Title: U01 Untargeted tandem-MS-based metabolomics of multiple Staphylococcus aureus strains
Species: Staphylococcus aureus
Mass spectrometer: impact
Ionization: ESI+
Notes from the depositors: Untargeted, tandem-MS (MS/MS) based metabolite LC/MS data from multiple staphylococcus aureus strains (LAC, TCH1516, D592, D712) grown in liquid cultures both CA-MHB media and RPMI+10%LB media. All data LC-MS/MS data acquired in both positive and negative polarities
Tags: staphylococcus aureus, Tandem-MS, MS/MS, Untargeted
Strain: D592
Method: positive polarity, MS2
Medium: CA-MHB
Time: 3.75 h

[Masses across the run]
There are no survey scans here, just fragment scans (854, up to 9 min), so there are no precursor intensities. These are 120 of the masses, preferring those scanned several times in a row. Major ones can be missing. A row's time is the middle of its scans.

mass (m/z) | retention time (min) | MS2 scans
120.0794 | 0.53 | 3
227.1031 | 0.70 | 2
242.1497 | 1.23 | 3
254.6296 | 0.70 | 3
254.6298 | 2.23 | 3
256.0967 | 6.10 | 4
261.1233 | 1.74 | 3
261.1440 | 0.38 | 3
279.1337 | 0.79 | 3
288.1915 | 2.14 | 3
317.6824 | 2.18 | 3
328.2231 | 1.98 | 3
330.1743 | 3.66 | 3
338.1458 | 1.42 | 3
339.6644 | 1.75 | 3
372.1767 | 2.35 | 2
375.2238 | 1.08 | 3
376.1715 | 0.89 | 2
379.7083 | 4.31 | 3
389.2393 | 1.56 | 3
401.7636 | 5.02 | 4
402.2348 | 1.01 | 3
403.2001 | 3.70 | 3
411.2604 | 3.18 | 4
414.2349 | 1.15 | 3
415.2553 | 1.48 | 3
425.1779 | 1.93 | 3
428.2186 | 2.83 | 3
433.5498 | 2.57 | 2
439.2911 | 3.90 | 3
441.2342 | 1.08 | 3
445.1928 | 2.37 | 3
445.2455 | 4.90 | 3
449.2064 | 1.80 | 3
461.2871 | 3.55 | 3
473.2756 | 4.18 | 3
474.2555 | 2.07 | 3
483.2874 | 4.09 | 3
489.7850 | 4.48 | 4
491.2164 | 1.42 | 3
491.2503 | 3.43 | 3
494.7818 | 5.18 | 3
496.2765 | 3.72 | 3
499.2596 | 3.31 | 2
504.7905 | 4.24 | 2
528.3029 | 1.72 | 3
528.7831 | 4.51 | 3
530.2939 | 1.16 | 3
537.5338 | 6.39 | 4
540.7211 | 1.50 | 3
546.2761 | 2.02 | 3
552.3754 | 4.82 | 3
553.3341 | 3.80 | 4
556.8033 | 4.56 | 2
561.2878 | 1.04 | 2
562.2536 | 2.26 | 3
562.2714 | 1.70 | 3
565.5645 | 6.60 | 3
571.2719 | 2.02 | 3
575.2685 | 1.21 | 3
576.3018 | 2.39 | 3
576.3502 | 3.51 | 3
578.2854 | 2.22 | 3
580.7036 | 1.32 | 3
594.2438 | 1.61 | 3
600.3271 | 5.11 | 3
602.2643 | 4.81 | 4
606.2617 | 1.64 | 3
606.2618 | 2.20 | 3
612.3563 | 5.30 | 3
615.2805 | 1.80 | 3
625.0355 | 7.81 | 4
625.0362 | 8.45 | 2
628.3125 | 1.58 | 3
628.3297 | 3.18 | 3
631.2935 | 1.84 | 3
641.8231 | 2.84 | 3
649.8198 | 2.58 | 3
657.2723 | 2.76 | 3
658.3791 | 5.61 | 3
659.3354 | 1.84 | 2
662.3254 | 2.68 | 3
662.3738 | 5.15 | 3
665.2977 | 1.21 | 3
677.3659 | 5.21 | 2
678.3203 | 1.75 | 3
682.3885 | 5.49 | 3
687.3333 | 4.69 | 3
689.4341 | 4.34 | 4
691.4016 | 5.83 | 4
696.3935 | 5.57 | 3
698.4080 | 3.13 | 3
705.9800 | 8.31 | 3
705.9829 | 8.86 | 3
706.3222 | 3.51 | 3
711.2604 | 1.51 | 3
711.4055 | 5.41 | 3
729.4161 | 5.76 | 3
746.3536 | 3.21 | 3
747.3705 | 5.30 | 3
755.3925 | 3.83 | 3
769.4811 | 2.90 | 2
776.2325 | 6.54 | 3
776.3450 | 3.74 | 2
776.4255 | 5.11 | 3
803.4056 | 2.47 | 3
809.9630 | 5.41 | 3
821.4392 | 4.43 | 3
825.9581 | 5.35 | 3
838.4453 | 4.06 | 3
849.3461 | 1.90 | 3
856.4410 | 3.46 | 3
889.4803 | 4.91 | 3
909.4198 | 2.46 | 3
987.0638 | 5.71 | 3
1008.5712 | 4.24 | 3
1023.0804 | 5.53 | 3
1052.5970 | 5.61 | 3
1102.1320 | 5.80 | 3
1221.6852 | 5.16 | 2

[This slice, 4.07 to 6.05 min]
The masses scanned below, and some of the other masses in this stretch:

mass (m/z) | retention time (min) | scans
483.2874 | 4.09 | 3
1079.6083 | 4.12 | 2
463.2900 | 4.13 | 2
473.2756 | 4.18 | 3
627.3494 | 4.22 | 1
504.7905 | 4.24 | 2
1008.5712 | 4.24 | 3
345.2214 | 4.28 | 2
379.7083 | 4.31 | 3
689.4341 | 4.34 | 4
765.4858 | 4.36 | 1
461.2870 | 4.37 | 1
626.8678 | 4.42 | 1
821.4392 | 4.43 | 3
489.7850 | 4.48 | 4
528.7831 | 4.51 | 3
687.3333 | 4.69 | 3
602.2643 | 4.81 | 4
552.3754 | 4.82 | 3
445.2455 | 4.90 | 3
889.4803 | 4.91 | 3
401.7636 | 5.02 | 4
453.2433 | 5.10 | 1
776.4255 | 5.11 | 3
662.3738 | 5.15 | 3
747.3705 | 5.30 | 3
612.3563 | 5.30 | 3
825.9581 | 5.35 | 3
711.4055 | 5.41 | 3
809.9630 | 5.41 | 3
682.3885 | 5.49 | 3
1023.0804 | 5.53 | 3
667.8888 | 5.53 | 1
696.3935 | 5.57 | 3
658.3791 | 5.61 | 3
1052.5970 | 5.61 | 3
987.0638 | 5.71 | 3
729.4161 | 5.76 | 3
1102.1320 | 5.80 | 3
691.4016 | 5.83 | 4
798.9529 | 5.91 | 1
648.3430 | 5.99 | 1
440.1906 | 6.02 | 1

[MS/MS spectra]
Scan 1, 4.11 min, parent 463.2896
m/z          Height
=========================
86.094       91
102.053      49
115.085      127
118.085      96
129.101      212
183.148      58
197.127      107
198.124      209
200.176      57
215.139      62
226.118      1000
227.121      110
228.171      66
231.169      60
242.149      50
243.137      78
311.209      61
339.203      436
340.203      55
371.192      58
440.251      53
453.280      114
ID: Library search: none. No confident formula. Fragments with one fitting formula: 118.085 C5H12NO2+, 115.085 C5H11N2O+.

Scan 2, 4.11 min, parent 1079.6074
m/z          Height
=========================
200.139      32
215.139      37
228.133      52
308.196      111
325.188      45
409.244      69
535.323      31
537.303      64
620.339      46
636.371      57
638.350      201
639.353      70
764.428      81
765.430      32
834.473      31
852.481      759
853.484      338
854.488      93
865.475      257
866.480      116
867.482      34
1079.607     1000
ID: Tentatively CCC(C)C(NC(=O)C(N)CC(N)=O)C(=O)N1CCCC1C(=O)N1CCCC1C(=O)NC(CC(C)C)C(=O)NC(C(=O)NC(CCC(N)=O)C(=O)NC(C(=O)N1CCCC1C(=O)NC(C(=O)O)C(C)C)C(C)O)C(C)O or a related isomer (C49H82N12O15, [M+H]+). Confidence 0.51.
Ranked candidates for C49H82N12O15 [M+H]+: 0.34 CCC(C)C(NC(=O)C(N)CC(N)=O)C(=O)N1CCCC1C(=O)N1CCCC1C(=O)NC(CC(C)C)C(=O)NC(C(=O)NC(CCC(N)=O)C(=O)NC(C(=O)N1CCCC1C(=O)NC(C(=O)O)C(C)C)C(C)O)C(C)O; 0.03 CC(C)CC(NC(=O)C1CCCN1C(=O)C1CCCN1C(=O)C(CC(C)C)NC(=O)C(N)CC(N)=O)C(=O)NC(C(=O)NC(CCC(N)=O)C(=O)NC(C(=O)N1CCCC1C(=O)NC(C(=O)O)C(C)C)C(C)O)C(C)O (in silico); 0.63 not listed
Annotated peaks: 200.139 C9H18N3O2+; 215.139 C10H19N2O3+; 228.133 C10H18N3O3+; 308.196 C16H26N3O3+; 1079.607 C49H83N12O15+ (precursor)

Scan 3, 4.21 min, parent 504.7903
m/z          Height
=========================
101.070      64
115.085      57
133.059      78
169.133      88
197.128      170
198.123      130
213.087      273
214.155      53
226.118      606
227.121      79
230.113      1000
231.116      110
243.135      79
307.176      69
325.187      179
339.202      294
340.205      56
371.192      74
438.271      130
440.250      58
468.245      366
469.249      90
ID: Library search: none. No confident formula. Fragments with one fitting formula: 115.085 C5H11N2O+, 101.070 C4H9N2O+.

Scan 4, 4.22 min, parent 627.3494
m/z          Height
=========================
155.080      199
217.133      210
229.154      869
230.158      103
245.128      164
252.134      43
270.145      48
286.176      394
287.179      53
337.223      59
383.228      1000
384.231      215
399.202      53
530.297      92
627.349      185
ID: [M+H]+ of C32H46N6O7; probably Isoleucine, L-prolyl-phenylalanyl-prolylglycyl-prolyl-, CCC(C)C(NC(=O)C1CCCN1C(=O)CNC(=O)C1CCCN1C(=O)C(Cc1ccccc1)NC(=O)C1CCCN1)C(=O)O or a near isomer. Confidence 0.71.
Annotated peaks: 155.080 C7H11N2O2+; 217.133 C13H17N2O+; 229.154 C11H21N2O3+; 245.128 C14H17N2O2+; 286.176 C13H24N3O4+; 399.202 C21H27N4O4+; 530.297 C27H40N5O6+ (loss of C5H7NO); 627.349 C32H47N6O7+ (precursor)

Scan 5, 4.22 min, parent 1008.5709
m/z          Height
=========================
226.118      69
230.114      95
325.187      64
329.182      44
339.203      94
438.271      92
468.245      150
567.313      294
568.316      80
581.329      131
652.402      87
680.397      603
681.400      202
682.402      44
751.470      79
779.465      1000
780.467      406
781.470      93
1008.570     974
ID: Tentatively CCC(C)C(NC(=O)C(CCC(=O)O)NC(=O)C(CC(C)C)NC(=O)C(CCC(N)=O)NC(=O)C1CCCN1C(=O)C(N)C(C)C)C(=O)NC(C(=O)N1CCCC1C(=O)NC(CC(N)=O)C(=O)O)C(C)C or a related isomer (C46H77N11O14, [M+H]+). Confidence 0.64.
Annotated peaks: 226.118 C10H16N3O3+; 1008.570 C46H78N11O14+ (precursor)

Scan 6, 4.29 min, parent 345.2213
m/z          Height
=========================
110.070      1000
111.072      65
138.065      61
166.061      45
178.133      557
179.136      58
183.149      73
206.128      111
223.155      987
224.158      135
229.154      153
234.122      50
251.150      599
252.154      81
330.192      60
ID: Reads as magnesium adduct ion (MgC13H34N2O5Na+). Confidence 0.51.

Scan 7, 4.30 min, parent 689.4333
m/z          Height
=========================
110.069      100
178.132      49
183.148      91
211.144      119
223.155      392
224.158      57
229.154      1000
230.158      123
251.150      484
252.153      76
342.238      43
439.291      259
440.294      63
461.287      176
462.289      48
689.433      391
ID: Tentatively CC(C)CC(NC(=O)C1CCCN1C(=O)C(CC(C)C)NC(=O)C1CCCN1C(=O)C(CC(C)C)NC(=O)C(N)Cc1cnc[nH]1)C(=O)O or a related isomer (C34H56N8O7, [M+H]+). Confidence 0.51.
Ranked candidates for C34H56N8O7 [M+H]+: 0.31 CC(C)CC(NC(=O)C1CCCN1C(=O)C(CC(C)C)NC(=O)C1CCCN1C(=O)C(CC(C)C)NC(=O)C(N)Cc1cnc[nH]1)C(=O)O; 0.04 CC(C)CC(N)C(=O)NC(Cc1cnc[nH]1)C(=O)NC(CC(C)C)C(=O)N1CCCC1C(=O)NC(CC(C)C)C(=O)N1CCCC1C(=O)O; 0.65 not listed
Annotated peaks: 110.069 C5H8N3+; 178.132 C10H16N3+; 183.148 C10H19N2O+; 211.144 C11H19N2O2+; 223.155 C11H19N4O+; 229.154 C11H21N2O3+; 689.433 C34H57N8O7+ (precursor)

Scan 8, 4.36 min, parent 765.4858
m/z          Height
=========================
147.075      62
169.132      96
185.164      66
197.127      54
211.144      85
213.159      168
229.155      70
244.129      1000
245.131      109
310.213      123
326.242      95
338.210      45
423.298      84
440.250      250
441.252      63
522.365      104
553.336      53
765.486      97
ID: Likely formula C37H64N8O9 ([M+H]+, ion C37H65N8O9+). Confidence 0.75.
Annotated peaks: 147.075 C5H11N2O3+; 169.132 C9H17N2O+; 185.164 C10H21N2O+; 197.127 C10H17N2O2+; 211.144 C11H19N2O2+; 213.159 C11H21N2O2+; 229.155 C11H21N2O3+; 326.242 C17H32N3O3+; 765.486 C37H65N8O9+ (precursor)

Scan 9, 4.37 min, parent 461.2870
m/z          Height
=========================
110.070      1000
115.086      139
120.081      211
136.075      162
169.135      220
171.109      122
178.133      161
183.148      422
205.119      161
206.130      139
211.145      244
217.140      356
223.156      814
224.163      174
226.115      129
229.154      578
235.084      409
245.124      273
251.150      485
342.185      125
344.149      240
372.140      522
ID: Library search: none. No confident formula. Fragments with one fitting formula: 120.081 C8H10N+, 115.086 C5H11N2O+. Commonly read as 120.081 (phenylalanine immonium), though other structures fit.

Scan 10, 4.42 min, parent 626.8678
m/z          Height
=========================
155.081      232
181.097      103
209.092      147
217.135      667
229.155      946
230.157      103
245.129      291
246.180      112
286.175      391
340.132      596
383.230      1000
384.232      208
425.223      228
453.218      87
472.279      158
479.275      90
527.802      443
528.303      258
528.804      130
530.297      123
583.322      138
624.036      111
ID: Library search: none. No confident formula.

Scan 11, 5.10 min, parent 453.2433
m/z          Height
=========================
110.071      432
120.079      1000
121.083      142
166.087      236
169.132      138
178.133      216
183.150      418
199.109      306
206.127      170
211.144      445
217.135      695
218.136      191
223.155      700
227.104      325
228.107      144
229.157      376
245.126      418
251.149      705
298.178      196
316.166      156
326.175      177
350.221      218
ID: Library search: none. No confident formula.

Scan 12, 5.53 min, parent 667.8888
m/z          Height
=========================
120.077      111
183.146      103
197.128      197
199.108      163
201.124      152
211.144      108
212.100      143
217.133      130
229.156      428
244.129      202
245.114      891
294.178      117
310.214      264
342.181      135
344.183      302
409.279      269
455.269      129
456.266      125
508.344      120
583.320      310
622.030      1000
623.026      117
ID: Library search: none. No confident formula.

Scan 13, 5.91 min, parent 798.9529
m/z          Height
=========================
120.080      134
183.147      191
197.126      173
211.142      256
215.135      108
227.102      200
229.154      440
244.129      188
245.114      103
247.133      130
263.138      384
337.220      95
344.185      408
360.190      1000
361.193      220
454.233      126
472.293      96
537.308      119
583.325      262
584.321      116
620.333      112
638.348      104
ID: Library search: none. No confident formula. Fragments with one fitting formula: 120.080 C8H10N+.

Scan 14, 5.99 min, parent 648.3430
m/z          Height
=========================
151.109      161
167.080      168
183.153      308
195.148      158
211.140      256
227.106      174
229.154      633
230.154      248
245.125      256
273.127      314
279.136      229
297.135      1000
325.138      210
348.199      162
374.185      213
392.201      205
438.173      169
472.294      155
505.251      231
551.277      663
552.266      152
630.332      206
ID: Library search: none. No confident formula. Neutral losses: H2O to 630.332.

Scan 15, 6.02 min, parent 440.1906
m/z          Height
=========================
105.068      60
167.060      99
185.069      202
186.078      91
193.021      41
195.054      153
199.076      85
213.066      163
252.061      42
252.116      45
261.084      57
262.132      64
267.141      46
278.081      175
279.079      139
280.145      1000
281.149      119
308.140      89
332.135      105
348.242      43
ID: Likely formula C22H25N5O5 ([M+H]+, ion C22H26N5O5+). A better scan would help confirm this. Confidence 0.74.
Ranked candidates for C22H25N5O5 [M+H]+: 0.13 CC(C)CC(NC(=O)c1cc2c(cn1)[nH]c1ccccc12)C(=O)NC(CC(N)=O)C(=O)O (in silico); 0.87 not listed
Annotated peaks: 105.068 C8H9+; 167.060 C11H7N2+; 185.069 C11H9N2O+; 195.054 C12H7N2O+; 213.066 C12H9N2O2+; 252.061 C10H10N3O5+; 262.132 C17H16N3+; 278.081 C17H12NO3+; 308.140 C18H18N3O2+

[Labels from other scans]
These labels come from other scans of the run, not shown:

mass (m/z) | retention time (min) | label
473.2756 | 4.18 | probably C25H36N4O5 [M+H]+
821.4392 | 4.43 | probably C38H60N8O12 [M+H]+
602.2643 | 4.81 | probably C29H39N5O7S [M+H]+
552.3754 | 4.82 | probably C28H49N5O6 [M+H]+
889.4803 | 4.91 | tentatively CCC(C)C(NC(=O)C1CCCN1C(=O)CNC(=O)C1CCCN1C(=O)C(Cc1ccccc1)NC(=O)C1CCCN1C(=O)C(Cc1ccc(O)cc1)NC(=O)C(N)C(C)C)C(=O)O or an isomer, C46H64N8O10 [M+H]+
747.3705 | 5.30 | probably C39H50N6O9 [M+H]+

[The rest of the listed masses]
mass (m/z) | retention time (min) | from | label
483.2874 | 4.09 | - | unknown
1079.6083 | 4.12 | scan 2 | tentatively CCC(C)C(NC(=O)C(N)CC(N)=O)C(=O)N1CCCC1C(=O)N1CCCC1C(=O)NC(CC(C)C)C(=O)NC(C(=O)NC(CCC(N)=O)C(=O)NC(C(=O)N1CCCC1C(=O)NC(C(=O)O)C(C)C)C(C)O)C(C)O or an isomer, C49H82N12O15 [M+H]+
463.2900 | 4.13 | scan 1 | unknown
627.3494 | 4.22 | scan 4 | likely Isoleucine, L-prolyl-phenylalanyl-prolylglycyl-prolyl- or an isomer, C32H46N6O7 [M+H]+
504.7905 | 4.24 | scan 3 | unknown
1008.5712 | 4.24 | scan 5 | tentatively CCC(C)C(NC(=O)C(CCC(=O)O)NC(=O)C(CC(C)C)NC(=O)C(CCC(N)=O)NC(=O)C1CCCN1C(=O)C(N)C(C)C)C(=O)NC(C(=O)N1CCCC1C(=O)NC(CC(N)=O)C(=O)O)C(C)C or an isomer, C46H77N11O14 [M+H]+
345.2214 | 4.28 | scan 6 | probably a magnesium adduct ion
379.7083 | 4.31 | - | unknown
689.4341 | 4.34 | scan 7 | tentatively CC(C)CC(NC(=O)C1CCCN1C(=O)C(CC(C)C)NC(=O)C1CCCN1C(=O)C(CC(C)C)NC(=O)C(N)Cc1cnc[nH]1)C(=O)O or an isomer, C34H56N8O7 [M+H]+
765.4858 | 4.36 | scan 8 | probably C37H64N8O9 [M+H]+
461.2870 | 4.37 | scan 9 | unknown
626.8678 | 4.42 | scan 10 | unknown
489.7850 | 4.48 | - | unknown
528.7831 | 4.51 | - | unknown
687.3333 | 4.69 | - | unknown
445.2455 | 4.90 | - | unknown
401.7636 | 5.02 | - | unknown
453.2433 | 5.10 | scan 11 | unknown
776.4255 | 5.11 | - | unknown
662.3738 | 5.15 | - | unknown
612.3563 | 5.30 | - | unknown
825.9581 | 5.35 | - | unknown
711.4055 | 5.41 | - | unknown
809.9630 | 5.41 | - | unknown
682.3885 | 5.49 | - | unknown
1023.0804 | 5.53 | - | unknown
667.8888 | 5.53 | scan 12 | unknown
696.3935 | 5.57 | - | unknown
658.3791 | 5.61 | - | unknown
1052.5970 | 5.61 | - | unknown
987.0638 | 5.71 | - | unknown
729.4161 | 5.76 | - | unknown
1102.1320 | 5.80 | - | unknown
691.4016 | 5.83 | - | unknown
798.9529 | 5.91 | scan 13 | unknown
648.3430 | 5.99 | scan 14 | unknown
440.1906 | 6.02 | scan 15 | probably C22H25N5O5 [M+H]+